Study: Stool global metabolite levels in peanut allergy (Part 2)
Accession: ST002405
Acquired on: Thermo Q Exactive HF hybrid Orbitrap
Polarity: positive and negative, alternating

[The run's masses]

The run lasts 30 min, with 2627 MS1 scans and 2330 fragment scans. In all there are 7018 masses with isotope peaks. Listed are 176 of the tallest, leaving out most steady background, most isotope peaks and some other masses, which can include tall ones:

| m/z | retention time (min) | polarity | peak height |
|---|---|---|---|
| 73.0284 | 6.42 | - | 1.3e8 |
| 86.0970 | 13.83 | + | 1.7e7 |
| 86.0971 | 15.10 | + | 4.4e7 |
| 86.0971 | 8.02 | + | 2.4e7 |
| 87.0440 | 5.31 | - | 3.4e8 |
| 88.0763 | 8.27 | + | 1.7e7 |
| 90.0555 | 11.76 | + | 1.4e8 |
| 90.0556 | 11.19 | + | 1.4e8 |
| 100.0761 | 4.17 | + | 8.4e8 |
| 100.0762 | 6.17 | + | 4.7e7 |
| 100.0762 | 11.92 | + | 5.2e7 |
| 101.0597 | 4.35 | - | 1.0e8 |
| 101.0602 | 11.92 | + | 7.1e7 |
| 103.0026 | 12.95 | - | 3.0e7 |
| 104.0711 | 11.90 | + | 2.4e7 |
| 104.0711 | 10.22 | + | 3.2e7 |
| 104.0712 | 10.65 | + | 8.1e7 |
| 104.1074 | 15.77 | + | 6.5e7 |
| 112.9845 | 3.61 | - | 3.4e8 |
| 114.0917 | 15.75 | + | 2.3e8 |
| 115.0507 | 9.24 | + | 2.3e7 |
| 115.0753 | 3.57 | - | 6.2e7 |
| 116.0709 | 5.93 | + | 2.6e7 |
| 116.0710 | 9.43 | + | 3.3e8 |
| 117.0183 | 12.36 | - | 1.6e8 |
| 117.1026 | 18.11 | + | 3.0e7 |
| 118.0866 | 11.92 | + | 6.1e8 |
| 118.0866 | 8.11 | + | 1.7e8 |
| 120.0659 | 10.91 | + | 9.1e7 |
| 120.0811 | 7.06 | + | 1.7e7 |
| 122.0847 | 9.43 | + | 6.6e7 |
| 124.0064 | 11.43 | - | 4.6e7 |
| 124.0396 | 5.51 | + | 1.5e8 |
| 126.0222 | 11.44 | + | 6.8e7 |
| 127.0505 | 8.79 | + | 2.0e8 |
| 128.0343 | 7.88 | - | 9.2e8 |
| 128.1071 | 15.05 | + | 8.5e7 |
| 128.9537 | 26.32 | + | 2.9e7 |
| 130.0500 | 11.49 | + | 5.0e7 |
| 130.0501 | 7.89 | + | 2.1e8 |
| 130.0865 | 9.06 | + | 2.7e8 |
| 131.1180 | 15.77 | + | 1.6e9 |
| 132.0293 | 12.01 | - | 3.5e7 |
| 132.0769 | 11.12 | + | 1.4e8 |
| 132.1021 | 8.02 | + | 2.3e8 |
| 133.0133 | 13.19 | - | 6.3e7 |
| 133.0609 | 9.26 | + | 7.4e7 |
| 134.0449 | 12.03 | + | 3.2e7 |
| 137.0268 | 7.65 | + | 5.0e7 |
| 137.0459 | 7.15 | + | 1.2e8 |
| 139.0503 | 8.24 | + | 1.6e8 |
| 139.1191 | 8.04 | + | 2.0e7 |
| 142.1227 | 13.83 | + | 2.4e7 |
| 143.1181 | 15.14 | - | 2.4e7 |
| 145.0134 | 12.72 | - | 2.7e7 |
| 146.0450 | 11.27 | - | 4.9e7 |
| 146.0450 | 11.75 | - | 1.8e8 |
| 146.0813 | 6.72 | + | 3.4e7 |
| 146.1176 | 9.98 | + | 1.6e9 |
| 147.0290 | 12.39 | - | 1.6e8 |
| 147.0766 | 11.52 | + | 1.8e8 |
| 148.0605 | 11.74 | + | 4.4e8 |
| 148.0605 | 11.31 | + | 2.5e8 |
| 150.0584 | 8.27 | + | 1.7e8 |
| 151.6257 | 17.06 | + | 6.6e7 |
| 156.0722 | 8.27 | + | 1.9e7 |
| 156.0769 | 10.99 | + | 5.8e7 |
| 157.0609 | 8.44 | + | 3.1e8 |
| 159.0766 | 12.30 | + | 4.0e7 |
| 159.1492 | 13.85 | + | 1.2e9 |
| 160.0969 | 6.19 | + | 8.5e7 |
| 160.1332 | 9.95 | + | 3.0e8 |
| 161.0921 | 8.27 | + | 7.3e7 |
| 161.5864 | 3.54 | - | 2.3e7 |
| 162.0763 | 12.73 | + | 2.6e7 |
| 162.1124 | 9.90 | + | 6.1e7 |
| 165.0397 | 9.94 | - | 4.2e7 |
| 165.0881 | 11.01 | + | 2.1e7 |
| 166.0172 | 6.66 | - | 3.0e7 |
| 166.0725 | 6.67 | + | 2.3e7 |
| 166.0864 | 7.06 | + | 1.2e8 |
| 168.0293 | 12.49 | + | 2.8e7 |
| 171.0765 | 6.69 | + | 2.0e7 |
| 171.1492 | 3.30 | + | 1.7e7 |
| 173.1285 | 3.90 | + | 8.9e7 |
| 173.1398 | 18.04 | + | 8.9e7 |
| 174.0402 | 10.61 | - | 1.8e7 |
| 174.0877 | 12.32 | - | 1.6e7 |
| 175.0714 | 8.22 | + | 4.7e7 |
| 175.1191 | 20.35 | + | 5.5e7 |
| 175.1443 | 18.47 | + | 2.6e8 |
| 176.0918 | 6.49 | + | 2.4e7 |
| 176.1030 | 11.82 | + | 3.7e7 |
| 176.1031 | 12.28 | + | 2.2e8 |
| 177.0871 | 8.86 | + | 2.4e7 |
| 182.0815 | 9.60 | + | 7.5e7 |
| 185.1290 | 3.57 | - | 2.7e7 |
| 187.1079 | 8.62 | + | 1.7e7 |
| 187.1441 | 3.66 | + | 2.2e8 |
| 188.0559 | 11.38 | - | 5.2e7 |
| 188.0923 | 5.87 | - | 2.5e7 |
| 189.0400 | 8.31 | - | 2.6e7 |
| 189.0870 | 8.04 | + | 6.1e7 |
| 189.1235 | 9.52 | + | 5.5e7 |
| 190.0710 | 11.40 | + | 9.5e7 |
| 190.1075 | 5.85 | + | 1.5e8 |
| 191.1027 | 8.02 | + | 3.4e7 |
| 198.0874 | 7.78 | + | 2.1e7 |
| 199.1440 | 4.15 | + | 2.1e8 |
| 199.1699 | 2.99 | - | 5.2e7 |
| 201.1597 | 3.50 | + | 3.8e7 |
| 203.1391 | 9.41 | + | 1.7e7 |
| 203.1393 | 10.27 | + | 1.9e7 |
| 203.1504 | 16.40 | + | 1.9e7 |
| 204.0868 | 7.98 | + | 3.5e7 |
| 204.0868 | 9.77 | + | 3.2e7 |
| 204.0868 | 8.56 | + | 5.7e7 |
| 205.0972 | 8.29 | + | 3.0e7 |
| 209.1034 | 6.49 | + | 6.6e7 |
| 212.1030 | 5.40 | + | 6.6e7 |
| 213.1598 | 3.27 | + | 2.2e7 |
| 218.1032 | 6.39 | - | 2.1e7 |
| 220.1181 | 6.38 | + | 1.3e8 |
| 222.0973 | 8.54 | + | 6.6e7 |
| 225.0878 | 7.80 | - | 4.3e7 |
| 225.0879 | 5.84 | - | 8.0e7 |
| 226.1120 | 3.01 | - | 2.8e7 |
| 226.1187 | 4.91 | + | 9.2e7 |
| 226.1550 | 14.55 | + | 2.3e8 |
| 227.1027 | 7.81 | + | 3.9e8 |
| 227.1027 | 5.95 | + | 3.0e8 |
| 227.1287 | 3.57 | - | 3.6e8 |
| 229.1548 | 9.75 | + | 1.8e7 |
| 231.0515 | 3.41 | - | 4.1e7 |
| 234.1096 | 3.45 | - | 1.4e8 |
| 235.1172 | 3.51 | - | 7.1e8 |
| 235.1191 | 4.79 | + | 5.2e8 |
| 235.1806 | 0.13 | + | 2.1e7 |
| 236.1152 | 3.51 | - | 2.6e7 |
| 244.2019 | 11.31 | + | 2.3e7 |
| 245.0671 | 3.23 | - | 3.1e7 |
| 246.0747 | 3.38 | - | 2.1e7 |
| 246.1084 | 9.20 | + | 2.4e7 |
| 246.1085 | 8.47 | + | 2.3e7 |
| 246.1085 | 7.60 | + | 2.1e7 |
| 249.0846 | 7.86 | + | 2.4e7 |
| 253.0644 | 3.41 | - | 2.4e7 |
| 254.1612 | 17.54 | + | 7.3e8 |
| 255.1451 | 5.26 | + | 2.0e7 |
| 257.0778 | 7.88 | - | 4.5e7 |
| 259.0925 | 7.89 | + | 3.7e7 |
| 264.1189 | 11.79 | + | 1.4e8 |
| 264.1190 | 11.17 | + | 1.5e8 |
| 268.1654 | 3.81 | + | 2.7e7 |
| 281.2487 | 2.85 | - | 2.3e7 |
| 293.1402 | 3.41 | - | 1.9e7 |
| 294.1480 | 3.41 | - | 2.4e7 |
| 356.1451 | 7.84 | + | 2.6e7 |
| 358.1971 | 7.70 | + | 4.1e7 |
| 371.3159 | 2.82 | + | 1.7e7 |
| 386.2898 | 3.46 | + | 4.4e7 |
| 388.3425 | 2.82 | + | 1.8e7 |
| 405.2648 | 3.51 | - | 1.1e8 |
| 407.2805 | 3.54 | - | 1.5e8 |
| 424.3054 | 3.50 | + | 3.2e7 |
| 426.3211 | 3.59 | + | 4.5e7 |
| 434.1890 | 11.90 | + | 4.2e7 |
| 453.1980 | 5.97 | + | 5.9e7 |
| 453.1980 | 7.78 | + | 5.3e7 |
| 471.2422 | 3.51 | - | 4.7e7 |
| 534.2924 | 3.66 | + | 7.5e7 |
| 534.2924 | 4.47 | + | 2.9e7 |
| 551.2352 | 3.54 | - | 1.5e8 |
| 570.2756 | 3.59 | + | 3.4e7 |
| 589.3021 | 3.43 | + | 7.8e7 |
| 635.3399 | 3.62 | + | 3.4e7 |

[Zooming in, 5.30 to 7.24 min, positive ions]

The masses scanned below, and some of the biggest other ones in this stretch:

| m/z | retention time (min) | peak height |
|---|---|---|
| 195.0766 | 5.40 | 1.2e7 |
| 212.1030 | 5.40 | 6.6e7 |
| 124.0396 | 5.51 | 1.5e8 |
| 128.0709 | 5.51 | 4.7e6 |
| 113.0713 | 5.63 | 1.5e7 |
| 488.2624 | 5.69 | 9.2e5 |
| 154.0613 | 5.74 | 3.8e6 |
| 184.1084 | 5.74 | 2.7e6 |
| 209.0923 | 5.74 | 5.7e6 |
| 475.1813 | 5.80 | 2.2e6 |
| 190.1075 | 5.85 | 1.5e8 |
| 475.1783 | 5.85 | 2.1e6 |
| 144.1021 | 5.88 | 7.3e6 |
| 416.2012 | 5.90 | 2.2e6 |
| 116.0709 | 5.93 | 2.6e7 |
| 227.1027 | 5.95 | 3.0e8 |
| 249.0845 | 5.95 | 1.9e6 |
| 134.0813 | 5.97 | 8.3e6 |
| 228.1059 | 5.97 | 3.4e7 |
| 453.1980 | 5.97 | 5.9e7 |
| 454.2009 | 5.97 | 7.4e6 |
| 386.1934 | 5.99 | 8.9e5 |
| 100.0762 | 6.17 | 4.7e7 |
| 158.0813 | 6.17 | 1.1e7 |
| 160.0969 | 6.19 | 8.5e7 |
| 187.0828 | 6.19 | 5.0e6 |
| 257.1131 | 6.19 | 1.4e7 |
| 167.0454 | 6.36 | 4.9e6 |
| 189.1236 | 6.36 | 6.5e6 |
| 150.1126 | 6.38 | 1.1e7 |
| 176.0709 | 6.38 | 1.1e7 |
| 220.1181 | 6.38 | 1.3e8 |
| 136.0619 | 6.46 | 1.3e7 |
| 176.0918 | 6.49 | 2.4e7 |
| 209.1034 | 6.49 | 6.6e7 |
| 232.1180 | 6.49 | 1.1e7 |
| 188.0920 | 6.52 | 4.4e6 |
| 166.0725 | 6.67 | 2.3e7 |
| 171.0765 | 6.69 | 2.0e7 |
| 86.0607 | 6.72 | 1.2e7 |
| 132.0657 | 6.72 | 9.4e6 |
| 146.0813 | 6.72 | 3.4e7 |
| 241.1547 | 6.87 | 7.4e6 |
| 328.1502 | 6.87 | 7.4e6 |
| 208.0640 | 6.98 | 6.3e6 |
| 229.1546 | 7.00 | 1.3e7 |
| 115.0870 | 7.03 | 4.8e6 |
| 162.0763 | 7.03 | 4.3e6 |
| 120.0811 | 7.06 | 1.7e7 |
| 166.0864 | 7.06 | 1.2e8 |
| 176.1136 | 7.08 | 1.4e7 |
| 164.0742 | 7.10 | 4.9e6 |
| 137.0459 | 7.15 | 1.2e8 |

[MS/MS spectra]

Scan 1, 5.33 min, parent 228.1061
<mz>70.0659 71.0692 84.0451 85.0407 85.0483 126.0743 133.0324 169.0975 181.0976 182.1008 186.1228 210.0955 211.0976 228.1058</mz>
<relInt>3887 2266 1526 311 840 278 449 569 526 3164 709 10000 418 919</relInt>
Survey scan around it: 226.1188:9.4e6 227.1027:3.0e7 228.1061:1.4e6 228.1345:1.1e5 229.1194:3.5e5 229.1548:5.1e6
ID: Losses from the precursor: H2O to 210.0955, CH2O2 to 182.1008. Tentative formulas, best first: C11H18NO2S+ 0.76. If right, neutral C11H17NO2S, [M+H]+. If C11H18NO2S+: peaks explained: 210.0955 C11H16NOS+, 182.1008 C10H16NS+, 133.0324 C5H9O2S+, 84.0451 C4H6NO+, 70.0659 C4H8N+. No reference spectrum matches.

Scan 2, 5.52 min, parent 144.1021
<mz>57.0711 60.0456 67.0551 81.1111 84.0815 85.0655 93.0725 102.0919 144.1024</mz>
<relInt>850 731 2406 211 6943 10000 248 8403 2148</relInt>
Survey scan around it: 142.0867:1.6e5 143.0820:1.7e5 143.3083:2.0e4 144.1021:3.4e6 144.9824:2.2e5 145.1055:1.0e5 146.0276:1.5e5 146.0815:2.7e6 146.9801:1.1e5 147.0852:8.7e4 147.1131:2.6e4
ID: Ion formula C7H14NO2+; adduct and structure open. Estimated probability 0.99.
Fragment ions:
  144.1024 C7H14NO2+ (precursor)
  102.0919 C5H12NO+ (loss of C2H2O)
  85.0655 C5H9O+ (loss of C2H5NO)
  84.0815 C5H10N+ (loss of C2H4O2)
  67.0551 C5H7+ (loss of C2H7NO2)

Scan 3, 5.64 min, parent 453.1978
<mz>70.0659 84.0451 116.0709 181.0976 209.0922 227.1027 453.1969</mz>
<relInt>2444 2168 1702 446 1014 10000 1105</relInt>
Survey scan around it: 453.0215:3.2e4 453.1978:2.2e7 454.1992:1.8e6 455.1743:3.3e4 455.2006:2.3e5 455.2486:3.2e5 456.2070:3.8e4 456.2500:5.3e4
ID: Ion formula C20H29N4O8+; adduct and structure open. Estimated probability 0.93.
Fragment ions:
  453.1969 C20H29N4O8+ (precursor)
  227.1027 C10H15N2O4+
  209.0922 C10H13N2O3+
  181.0976 C9H13N2O2+
  116.0709 C5H10NO2+
  84.0451 C4H6NO+
  70.0659 C4H8N+

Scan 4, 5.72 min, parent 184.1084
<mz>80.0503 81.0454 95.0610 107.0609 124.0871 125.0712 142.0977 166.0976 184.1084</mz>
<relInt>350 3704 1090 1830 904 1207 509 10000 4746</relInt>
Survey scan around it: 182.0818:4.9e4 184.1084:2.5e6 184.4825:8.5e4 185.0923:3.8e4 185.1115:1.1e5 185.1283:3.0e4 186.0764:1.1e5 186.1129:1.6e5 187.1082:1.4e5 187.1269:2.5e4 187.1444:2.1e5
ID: Likely formula C8H13N3O2 ([M+H]+, ion C8H14N3O2+). Estimated probability 0.99.
Candidates for C8H13N3O2 [M+H]+, with the chance of each:
  N-[(2S)-1-hydroxy-3-(1H-imidazol-5-yl)propan-2-yl]acetamide, CC(=O)NC(CO)Cc1c[nH]cn1 (in silico): 0.21
  something else: 0.79
Fragment ions:
  184.1084 C8H14N3O2+ (precursor)
  166.0976 C8H12N3O+ (loss of H2O)
  142.0977 C6H12N3O+ (loss of C2H2O)
  125.0712 C6H9N2O+ (loss of C2H5NO)
  124.0871 C6H10N3+ (loss of C2H4O2)
  107.0609 C6H7N2+ (loss of C2H7NO2)
  95.0610 C5H7N2+ (loss of C3H7NO2)
  81.0454 C4H5N2+

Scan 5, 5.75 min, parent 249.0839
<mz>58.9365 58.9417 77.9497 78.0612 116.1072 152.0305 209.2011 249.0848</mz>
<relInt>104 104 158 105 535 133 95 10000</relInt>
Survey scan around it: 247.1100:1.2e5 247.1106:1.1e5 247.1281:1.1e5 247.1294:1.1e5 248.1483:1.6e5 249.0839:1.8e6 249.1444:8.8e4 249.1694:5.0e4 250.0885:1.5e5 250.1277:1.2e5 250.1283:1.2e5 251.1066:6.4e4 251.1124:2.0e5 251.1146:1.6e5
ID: Best ion formula, uncertain: C10H14N2NaO4+. This ion alone may not settle the call.

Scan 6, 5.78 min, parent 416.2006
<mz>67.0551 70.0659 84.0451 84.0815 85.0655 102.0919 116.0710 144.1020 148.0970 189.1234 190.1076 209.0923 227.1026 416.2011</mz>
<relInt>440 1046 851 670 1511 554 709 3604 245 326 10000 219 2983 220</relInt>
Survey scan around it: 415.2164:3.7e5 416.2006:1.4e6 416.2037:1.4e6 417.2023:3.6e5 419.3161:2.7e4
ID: By mass alone: 116.0710 C5H10NO2+, 102.0919 C5H12NO+, 85.0655 C5H9O+, 84.0815 C5H10N+, 84.0451 C4H6NO+, 70.0659 C4H8N+. Formula: undetermined. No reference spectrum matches. The spectrum may be mixed.

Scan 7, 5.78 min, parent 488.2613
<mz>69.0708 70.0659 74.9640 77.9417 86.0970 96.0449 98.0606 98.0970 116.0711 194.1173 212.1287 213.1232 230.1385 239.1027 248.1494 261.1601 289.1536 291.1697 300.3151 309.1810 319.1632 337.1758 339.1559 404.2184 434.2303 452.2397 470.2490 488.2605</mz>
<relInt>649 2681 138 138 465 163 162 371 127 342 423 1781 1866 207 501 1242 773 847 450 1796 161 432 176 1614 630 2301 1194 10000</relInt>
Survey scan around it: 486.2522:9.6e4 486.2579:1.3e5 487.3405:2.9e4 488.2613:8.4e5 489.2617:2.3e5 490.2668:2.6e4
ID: Best ion formula, uncertain: C22H38N3O9+. Estimated probability 0.59.
Candidates for C22H37N3O9 [M+H]+, with the chance of each:
  CCC(C)C(NCC(=O)C(O)C(O)C(O)CO)C(=O)N1CCCC1C(=O)N1CCCC1C(=O)O (in silico): 0.11
  something else: 0.89
Fragment ions:
  488.2605 C22H38N3O9+ (precursor)
  470.2490 C22H36N3O8+ (loss of H2O)
  452.2397 C22H34N3O7+ (loss of 2 H2O)
  434.2303 C22H32N3O6+ (loss of 3 H2O)
  404.2184 C21H30N3O5+
  339.1559 C16H23N2O6+
  337.1758 C17H25N2O5+
  309.1810 C16H25N2O4+
  291.1697 C16H23N2O3+
  261.1601 C15H21N2O2+
  248.1494 C11H22NO5+
  239.1027 C11H15N2O4+
  230.1385 C11H20NO4+
  213.1232 C10H17N2O3+
  212.1287 C11H18NO3+
  194.1173 C11H16NO2+
  116.0711 C5H10NO2+
  98.0970 C6H12N+
  98.0606 C5H8NO+
  96.0449 C5H6NO+
  86.0970 C5H12N+
  70.0659 C4H8N+
  69.0708 C5H9+

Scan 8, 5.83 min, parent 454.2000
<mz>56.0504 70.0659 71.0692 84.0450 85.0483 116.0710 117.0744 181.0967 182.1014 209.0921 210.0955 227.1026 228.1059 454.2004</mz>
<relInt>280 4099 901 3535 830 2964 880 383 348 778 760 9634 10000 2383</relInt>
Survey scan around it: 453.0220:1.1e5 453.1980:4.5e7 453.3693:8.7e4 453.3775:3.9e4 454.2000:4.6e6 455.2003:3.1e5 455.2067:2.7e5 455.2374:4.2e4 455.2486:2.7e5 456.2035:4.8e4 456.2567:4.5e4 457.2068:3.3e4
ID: Ion formula C20H29N4O8+; adduct and structure open. What was isolated is the M+1 isotope of that ion. Estimated probability 0.92.

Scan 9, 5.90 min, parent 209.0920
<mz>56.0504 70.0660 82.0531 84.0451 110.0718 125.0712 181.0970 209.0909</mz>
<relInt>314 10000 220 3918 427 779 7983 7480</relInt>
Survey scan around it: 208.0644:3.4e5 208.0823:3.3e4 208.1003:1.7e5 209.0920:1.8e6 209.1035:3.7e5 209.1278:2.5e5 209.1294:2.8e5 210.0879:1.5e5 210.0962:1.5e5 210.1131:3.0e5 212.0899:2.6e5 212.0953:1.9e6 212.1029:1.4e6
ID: Ion formula C10H13N2O3+; adduct and structure open. Estimated probability 1.00.
Candidates, with the chance of each:
  1,7-diazatricyclo[7.3.0.03,7]dodecane-2,6,8-trione, O=C1C2CCC(=O)N2C(=O)C2CCCN12 as [M+H]+: 0.21
  Cyclo(Pro-Glu), O=C(O)CCC1NC(=O)C2CCCN2C1=O as [M+H-H2O]+: 0.10
  PyroGlu-Pro, O=C1CCC(C(=O)N2CCCC2C(=O)O)N1 as [M+H-H2O]+: 0.06
  something else: 0.63
Fragment ions:
  209.0909 C10H13N2O3+ (precursor)
  181.0970 C9H13N2O2+ (loss of CO)
  125.0712 C6H9N2O+ (loss of C4H4O2)
  84.0451 C4H6NO+
  70.0660 C4H8N+

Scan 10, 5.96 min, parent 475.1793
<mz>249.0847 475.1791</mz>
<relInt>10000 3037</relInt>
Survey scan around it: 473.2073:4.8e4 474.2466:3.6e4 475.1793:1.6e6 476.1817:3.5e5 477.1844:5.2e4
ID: Ion formula C20H28N4NaO8+; adduct and structure open. This ion alone may not settle the call. Estimated probability 0.95.

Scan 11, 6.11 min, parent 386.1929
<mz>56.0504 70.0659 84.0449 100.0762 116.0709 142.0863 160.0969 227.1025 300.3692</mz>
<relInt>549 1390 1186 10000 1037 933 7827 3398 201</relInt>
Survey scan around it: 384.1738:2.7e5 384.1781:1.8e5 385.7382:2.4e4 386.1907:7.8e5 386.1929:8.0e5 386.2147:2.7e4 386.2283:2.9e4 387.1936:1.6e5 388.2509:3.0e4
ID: Tentative formulas, best first: C17H28N3O7+ 0.83. If right, neutral C17H27N3O7, [M+H]+. If C17H28N3O7+: fragments: 227.1025 C10H15N2O4+, 160.0969 C7H14NO3+, 142.0863 C7H12NO2+, 116.0709 C5H10NO2+, 100.0762 C5H10NO+, 84.0449 C4H6NO+, 70.0659 C4H8N+, 56.0504 C3H6N+. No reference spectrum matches. The spectrum may be mixed.

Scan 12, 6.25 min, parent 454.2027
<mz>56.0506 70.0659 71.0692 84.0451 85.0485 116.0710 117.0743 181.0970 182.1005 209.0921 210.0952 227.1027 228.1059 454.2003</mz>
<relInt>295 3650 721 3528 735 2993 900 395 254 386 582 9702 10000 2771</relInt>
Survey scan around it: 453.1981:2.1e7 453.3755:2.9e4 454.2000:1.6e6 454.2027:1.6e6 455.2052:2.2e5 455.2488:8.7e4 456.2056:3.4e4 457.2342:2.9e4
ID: Best ion formula, uncertain: C20H29N4O8+. What was isolated is the M+1 isotope of that ion. Estimated probability 0.79.

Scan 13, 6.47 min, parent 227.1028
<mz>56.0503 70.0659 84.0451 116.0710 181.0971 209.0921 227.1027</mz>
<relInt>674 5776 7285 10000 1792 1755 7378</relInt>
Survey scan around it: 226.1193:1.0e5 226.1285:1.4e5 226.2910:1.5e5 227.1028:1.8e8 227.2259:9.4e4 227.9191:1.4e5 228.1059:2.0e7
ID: This mass peaks at the same time as that of scan 5, and together they fit one molecule, C10H14N2O4, as [M+Na]+ there and [M+H]+ here. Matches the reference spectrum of PyroGlu-Pro. Formula C10H14N2O4, ion [M+H]+, structure O=C1CCC(C(=O)N2CCCC2C(=O)O)N1.
Fragment ions:
  227.1027 C10H15N2O4+ (precursor)
  209.0921 C10H13N2O3+ (loss of H2O)
  181.0971 C9H13N2O2+ (loss of CH2O2)
  116.0710 C5H10NO2+
  84.0451 C4H6NO+
  70.0659 C4H8N+ pyrrolinium (proline/pyrrolidine immonium)
  56.0503 C3H6N+

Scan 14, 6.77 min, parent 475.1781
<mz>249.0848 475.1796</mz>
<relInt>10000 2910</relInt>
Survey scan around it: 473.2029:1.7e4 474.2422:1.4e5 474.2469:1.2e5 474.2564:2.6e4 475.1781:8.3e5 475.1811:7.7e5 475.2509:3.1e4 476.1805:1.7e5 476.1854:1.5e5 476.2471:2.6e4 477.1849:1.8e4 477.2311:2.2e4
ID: This mass peaks at the same time as that of scan 13, and together they fit one molecule, C10H14N2O4, as [M+H]+ there and [2M+Na]+ here. The ion is then C20H28N4NaO8+.
Fragment ions:
  475.1796 C20H28N4NaO8+ (precursor)
  249.0848 C10H14N2NaO4+

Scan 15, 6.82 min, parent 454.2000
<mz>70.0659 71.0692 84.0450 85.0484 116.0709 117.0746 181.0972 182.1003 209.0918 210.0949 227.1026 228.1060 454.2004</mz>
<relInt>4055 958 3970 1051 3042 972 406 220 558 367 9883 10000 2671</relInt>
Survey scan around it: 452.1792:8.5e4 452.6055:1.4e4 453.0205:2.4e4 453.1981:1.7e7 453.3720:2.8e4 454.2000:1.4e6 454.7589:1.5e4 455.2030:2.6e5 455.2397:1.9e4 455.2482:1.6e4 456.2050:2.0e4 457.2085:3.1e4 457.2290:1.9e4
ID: By mass alone: 116.0709 C5H10NO2+, 84.0450 C4H6NO+, 70.0659 C4H8N+. Possible markers: 84.0450 (glutamate or glutamine fragment), 70.0659 (proline immonium). Tentative formulas, best first: C21H32N3O6S+ 0.12. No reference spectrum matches.

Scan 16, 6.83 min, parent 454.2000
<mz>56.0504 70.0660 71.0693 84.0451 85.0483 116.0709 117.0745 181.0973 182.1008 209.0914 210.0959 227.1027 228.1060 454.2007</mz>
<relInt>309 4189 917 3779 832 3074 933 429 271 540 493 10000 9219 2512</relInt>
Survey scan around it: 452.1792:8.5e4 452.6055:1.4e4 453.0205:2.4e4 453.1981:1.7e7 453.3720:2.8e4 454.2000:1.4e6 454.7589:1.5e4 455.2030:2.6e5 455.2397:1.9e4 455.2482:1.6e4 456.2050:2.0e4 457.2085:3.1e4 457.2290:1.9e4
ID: By mass alone: 116.0709 C5H10NO2+, 84.0451 C4H6NO+, 70.0660 C4H8N+. Possible markers: 84.0451 (glutamate or glutamine fragment), 70.0660 (proline immonium). Tentative formulas, best first: C21H32N3O6S+ 0.11. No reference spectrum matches.

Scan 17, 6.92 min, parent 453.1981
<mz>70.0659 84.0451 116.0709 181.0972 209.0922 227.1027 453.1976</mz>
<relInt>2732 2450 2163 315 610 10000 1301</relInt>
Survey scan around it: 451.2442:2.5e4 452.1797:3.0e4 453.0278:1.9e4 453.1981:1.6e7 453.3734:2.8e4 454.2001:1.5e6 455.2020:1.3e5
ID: This mass peaks at the same time as that of scan 13, and the two masses fit one molecule, C10H14N2O4, as [M+H]+ there and [2M+H]+ here. The ion is then C20H29N4O8+.
Fragment ions:
  453.1976 C20H29N4O8+ (precursor)
  227.1027 C10H15N2O4+
  209.0922 C10H13N2O3+
  116.0709 C5H10NO2+
  84.0451 C4H6NO+
  70.0659 C4H8N+

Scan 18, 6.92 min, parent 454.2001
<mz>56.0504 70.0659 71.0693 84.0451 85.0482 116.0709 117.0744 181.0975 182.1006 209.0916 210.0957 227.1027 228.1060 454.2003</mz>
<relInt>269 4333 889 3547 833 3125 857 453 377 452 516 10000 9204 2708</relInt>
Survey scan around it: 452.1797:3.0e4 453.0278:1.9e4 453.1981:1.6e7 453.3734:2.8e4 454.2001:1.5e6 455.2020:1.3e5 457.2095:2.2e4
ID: Best ion formula, uncertain: C20H29N4O8+. What was isolated is the M+1 isotope of that ion. Estimated probability 0.79.

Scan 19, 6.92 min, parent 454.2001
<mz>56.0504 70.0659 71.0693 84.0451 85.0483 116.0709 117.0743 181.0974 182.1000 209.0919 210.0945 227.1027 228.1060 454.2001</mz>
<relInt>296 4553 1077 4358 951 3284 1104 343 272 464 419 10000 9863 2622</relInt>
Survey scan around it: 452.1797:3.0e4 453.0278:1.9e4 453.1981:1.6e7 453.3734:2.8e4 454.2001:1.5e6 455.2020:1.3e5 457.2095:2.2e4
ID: Best ion formula, uncertain: C20H29N4O8+. What was isolated is the M+1 isotope of that ion. Estimated probability 0.85.

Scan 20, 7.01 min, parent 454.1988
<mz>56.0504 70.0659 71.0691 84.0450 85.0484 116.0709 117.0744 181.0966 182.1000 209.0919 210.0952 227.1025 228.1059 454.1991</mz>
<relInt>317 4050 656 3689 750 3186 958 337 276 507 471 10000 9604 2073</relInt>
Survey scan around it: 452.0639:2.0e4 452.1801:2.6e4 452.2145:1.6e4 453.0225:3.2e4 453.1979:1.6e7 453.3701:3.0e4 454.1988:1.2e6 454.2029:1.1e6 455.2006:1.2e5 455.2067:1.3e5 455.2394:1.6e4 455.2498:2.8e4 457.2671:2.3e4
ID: By mass alone: 116.0709 C5H10NO2+, 84.0450 C4H6NO+, 70.0659 C4H8N+. Possible markers: 84.0450 (glutamate or glutamine fragment), 70.0659 (proline immonium). Formula: undetermined. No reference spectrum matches.

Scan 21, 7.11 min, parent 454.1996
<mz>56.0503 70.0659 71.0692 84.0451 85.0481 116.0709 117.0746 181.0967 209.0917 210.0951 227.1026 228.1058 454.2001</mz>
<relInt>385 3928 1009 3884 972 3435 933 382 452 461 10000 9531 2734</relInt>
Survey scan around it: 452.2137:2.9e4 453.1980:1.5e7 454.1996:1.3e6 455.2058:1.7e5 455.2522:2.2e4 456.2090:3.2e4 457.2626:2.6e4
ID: Best ion formula, uncertain: C20H29N4O8+. What was isolated is the M+1 isotope of that ion. Estimated probability 0.65.

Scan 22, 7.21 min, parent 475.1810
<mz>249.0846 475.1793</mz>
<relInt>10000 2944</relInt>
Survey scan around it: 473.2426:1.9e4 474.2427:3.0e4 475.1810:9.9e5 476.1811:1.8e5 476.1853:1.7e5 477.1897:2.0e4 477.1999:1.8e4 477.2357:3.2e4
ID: Best ion formula, uncertain: C20H28N4NaO8+. This ion alone may not settle the call. Estimated probability 0.80.

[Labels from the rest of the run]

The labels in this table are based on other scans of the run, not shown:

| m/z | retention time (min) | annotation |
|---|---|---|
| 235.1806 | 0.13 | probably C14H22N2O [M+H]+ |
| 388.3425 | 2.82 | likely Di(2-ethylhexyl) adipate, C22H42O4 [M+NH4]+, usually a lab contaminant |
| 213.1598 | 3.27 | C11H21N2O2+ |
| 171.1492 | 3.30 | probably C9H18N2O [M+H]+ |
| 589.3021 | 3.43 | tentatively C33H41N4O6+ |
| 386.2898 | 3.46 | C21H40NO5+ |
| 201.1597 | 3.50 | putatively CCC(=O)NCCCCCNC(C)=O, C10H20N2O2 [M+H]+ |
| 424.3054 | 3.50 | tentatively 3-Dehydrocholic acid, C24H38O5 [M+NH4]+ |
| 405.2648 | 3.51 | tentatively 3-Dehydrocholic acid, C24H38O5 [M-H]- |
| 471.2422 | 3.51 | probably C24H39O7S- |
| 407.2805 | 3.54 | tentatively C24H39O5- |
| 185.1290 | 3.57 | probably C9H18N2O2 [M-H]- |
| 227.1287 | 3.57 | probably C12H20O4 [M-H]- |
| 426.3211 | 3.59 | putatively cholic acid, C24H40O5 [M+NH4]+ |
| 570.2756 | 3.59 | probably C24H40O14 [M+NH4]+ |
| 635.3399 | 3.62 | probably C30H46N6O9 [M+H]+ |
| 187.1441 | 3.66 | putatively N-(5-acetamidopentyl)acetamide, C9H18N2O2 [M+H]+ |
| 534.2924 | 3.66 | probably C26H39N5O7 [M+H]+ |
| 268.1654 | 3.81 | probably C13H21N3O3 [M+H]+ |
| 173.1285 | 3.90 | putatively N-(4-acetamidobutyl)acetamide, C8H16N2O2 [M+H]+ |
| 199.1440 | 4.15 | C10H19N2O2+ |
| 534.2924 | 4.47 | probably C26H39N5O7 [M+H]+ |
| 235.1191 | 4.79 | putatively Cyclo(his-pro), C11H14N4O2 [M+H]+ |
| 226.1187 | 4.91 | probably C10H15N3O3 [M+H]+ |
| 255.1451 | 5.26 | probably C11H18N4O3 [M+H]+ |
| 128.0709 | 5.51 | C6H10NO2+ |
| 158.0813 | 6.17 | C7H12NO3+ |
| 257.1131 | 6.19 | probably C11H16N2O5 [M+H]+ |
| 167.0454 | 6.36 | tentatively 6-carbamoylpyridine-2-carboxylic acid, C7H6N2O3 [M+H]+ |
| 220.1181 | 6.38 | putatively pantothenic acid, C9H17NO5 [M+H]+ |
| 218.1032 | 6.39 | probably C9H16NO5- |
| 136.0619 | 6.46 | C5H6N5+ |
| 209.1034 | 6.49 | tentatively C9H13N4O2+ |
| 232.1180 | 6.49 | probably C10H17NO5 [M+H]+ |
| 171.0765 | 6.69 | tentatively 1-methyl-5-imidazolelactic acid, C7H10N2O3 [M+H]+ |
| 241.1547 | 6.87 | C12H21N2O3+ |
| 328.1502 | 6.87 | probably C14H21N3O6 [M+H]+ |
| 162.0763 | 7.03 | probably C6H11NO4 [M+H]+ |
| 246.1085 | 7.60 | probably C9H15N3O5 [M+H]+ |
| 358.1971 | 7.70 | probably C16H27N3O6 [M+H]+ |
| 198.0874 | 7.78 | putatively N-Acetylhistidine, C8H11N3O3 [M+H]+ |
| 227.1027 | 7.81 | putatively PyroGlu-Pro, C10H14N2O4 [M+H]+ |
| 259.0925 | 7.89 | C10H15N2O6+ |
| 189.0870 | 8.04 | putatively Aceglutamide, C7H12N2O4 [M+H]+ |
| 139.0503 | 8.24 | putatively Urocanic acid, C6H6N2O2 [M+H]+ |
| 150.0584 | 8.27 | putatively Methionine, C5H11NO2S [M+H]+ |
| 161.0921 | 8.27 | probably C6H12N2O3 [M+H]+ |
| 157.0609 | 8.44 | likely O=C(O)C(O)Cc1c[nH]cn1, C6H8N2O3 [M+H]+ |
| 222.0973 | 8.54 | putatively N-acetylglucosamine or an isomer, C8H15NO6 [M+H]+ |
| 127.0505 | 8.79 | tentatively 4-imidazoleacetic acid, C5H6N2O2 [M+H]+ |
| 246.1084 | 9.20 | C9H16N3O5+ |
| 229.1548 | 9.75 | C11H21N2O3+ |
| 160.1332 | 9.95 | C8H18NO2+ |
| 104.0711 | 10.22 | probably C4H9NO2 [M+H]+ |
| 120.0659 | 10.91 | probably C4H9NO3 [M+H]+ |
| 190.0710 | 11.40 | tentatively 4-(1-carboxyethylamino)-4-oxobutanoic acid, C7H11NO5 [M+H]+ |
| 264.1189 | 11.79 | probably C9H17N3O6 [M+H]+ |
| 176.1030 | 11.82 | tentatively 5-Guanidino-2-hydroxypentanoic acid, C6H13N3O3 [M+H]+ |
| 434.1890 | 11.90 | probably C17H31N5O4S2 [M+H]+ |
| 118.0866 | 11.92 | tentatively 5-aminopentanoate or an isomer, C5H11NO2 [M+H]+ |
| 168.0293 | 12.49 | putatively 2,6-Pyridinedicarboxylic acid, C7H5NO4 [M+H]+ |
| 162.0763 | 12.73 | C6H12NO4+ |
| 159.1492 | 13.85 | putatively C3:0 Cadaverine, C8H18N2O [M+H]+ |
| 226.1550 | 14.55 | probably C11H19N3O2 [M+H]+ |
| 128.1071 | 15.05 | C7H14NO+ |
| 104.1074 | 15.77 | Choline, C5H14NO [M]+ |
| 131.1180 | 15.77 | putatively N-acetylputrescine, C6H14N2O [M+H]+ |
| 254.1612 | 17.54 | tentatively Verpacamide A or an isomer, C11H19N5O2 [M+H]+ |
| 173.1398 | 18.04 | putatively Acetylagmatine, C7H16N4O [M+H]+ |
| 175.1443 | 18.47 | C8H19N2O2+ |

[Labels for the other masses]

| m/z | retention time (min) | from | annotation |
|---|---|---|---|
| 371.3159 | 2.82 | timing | probably [M+H]+ of the molecule that gives 388.3425 (likely Di(2-ethylhexyl) adipate), usually a lab contaminant |
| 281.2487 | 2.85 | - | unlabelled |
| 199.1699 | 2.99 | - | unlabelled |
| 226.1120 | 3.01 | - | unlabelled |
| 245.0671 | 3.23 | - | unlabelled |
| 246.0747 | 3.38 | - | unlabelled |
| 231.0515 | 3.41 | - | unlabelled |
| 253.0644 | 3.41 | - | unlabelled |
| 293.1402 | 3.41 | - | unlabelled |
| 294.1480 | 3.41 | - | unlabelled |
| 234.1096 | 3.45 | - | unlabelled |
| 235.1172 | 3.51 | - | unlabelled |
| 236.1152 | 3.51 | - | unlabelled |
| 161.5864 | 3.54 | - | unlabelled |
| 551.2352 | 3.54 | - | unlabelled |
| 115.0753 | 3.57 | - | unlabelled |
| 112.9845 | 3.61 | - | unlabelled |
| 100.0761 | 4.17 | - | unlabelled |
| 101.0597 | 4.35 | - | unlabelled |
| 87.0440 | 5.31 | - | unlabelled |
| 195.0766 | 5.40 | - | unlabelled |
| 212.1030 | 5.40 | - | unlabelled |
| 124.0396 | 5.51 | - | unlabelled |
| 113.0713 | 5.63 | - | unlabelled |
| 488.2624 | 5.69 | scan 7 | tentatively C22H38N3O9+ |
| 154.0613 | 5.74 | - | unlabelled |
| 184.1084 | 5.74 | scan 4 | probably C8H13N3O2 [M+H]+ |
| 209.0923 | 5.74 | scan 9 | C10H13N2O3+ |
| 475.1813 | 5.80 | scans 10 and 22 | probably C20H28N4NaO8+ |
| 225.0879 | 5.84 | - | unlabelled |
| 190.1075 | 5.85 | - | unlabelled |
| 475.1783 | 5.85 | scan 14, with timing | probably [2M+Na]+ of the molecule that gives 227.1027 (putatively PyroGlu-Pro) |
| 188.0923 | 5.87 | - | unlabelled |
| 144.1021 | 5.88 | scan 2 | C7H14NO2+ |
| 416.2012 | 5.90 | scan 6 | unlabelled |
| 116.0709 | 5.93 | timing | probably an in-source fragment of the molecule that gives 227.1027 (putatively PyroGlu-Pro) |
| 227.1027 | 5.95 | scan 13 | putatively PyroGlu-Pro, C10H14N2O4 [M+H]+ |
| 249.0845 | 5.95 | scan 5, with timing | probably [M+Na]+ of the molecule that gives 227.1027 (putatively PyroGlu-Pro) |
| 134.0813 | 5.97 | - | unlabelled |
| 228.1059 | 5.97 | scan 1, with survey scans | probably an isotope peak of 227.1027 |
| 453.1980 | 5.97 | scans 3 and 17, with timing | probably [2M+H]+ of the molecule that gives 227.1027 (putatively PyroGlu-Pro) |
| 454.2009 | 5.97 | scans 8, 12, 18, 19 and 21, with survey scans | probably an isotope peak of 453.1980 |
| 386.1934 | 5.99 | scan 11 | unlabelled |
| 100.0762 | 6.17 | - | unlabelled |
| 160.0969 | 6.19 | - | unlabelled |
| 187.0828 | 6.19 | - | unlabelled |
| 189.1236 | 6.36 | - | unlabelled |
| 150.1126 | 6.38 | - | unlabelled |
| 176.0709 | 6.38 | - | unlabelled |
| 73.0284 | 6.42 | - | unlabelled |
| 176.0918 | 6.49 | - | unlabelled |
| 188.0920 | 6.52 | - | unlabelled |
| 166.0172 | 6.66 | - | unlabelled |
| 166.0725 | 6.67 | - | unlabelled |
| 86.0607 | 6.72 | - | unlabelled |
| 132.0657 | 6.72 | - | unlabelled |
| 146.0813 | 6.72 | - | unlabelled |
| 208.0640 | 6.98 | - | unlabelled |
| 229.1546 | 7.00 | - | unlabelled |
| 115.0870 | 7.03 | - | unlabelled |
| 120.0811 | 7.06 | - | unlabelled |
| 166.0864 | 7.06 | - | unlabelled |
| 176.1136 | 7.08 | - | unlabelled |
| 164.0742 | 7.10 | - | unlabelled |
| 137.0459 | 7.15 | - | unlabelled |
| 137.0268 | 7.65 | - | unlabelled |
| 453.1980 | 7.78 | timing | probably [2M+H]+ of the molecule that gives 227.1027 (putatively PyroGlu-Pro) |
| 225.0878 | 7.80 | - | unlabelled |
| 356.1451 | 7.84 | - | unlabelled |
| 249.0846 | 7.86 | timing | probably [M+Na]+ of the molecule that gives 227.1027 (putatively PyroGlu-Pro) |
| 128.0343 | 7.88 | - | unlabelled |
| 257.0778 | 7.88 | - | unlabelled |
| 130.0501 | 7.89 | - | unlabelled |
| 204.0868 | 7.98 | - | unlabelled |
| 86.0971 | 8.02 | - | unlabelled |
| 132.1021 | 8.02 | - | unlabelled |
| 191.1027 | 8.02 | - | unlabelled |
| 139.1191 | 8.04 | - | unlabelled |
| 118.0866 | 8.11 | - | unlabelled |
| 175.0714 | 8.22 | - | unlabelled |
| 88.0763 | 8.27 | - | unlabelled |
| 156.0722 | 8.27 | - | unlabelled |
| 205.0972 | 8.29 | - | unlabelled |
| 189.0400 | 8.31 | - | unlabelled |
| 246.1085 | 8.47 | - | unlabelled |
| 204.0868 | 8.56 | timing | probably [M+H-H2O]+ of the molecule that gives 222.0973 (putatively N-acetylglucosamine or an isomer) |
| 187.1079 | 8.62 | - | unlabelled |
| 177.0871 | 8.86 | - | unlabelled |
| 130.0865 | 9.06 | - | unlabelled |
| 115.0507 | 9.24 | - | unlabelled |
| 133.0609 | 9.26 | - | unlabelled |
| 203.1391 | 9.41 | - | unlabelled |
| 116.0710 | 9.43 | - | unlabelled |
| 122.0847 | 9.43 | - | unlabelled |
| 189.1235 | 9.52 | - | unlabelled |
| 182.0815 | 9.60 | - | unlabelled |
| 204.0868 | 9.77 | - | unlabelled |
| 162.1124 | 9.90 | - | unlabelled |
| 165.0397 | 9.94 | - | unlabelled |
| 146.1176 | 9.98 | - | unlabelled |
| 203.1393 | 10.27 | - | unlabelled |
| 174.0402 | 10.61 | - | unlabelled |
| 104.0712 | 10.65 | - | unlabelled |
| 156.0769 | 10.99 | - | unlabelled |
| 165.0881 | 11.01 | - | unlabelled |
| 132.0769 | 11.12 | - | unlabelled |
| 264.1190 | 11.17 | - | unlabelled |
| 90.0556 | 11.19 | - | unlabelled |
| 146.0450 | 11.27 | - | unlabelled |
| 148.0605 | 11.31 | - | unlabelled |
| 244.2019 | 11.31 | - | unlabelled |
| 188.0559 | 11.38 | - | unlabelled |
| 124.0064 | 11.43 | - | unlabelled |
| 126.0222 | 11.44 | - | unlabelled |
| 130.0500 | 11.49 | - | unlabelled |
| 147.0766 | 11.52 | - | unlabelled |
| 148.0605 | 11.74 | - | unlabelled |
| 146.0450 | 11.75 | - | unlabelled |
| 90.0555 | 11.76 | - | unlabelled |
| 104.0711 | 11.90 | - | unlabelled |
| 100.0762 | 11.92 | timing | probably [M+H-H2O]+ of the molecule that gives 118.0866 (tentatively 5-aminopentanoate or an isomer) |
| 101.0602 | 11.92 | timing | probably [M+H-NH3]+ of the molecule that gives 118.0866 (tentatively 5-aminopentanoate or an isomer) |
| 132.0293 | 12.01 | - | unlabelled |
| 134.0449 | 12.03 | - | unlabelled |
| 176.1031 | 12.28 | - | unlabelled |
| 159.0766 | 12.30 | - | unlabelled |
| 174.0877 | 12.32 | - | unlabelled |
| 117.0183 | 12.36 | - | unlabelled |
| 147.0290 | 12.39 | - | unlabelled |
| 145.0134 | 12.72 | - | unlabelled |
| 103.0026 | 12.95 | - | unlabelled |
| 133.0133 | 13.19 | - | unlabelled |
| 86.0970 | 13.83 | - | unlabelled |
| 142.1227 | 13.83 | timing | probably [M+H-NH3]+ of the molecule that gives 159.1492 (putatively C3:0 Cadaverine) |
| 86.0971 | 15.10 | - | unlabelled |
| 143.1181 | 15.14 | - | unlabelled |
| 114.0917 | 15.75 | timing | probably [M+H-NH3]+ of the molecule that gives 131.1180 (putatively N-acetylputrescine) |
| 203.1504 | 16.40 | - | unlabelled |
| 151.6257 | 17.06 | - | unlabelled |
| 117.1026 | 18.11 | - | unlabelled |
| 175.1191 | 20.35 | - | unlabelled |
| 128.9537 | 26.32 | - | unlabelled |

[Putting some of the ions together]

- At 2.82 min, 2 masses probably come from one molecule, likely Di(2-ethylhexyl) adipate (C22H42O4), usually a lab contaminant: 388.3425 [M+NH4]+ and 371.3159 [M+H]+.
- At 5.95 min, 5 masses probably come from one molecule, putatively PyroGlu-Pro (C10H14N2O4): 227.1027 [M+H]+, 249.0845 [M+Na]+, 453.1980 [2M+H]+, 475.1783 [2M+Na]+ and 116.0709 fragment.
- At 7.81 min, 3 masses probably come from one molecule, putatively PyroGlu-Pro (C10H14N2O4): 227.1027 [M+H]+, 249.0846 [M+Na]+ and 453.1980 [2M+H]+.
- At 8.54 min, 2 masses probably come from one molecule, putatively N-acetylglucosamine or an isomer (C8H15NO6): 222.0973 [M+H]+ and 204.0868 [M+H-H2O]+.
- At 11.92 min, 3 masses probably come from one molecule, tentatively 5-aminopentanoate or an isomer (C5H11NO2): 118.0866 [M+H]+, 100.0762 [M+H-H2O]+ and 101.0602 [M+H-NH3]+.
- At 13.85 min, 2 masses probably come from one molecule, putatively C3:0 Cadaverine (C8H18N2O): 159.1492 [M+H]+ and 142.1227 [M+H-NH3]+.
- At 15.77 min, 2 masses probably come from one molecule, putatively N-acetylputrescine (C6H14N2O): 131.1180 [M+H]+ and 114.0917 [M+H-NH3]+.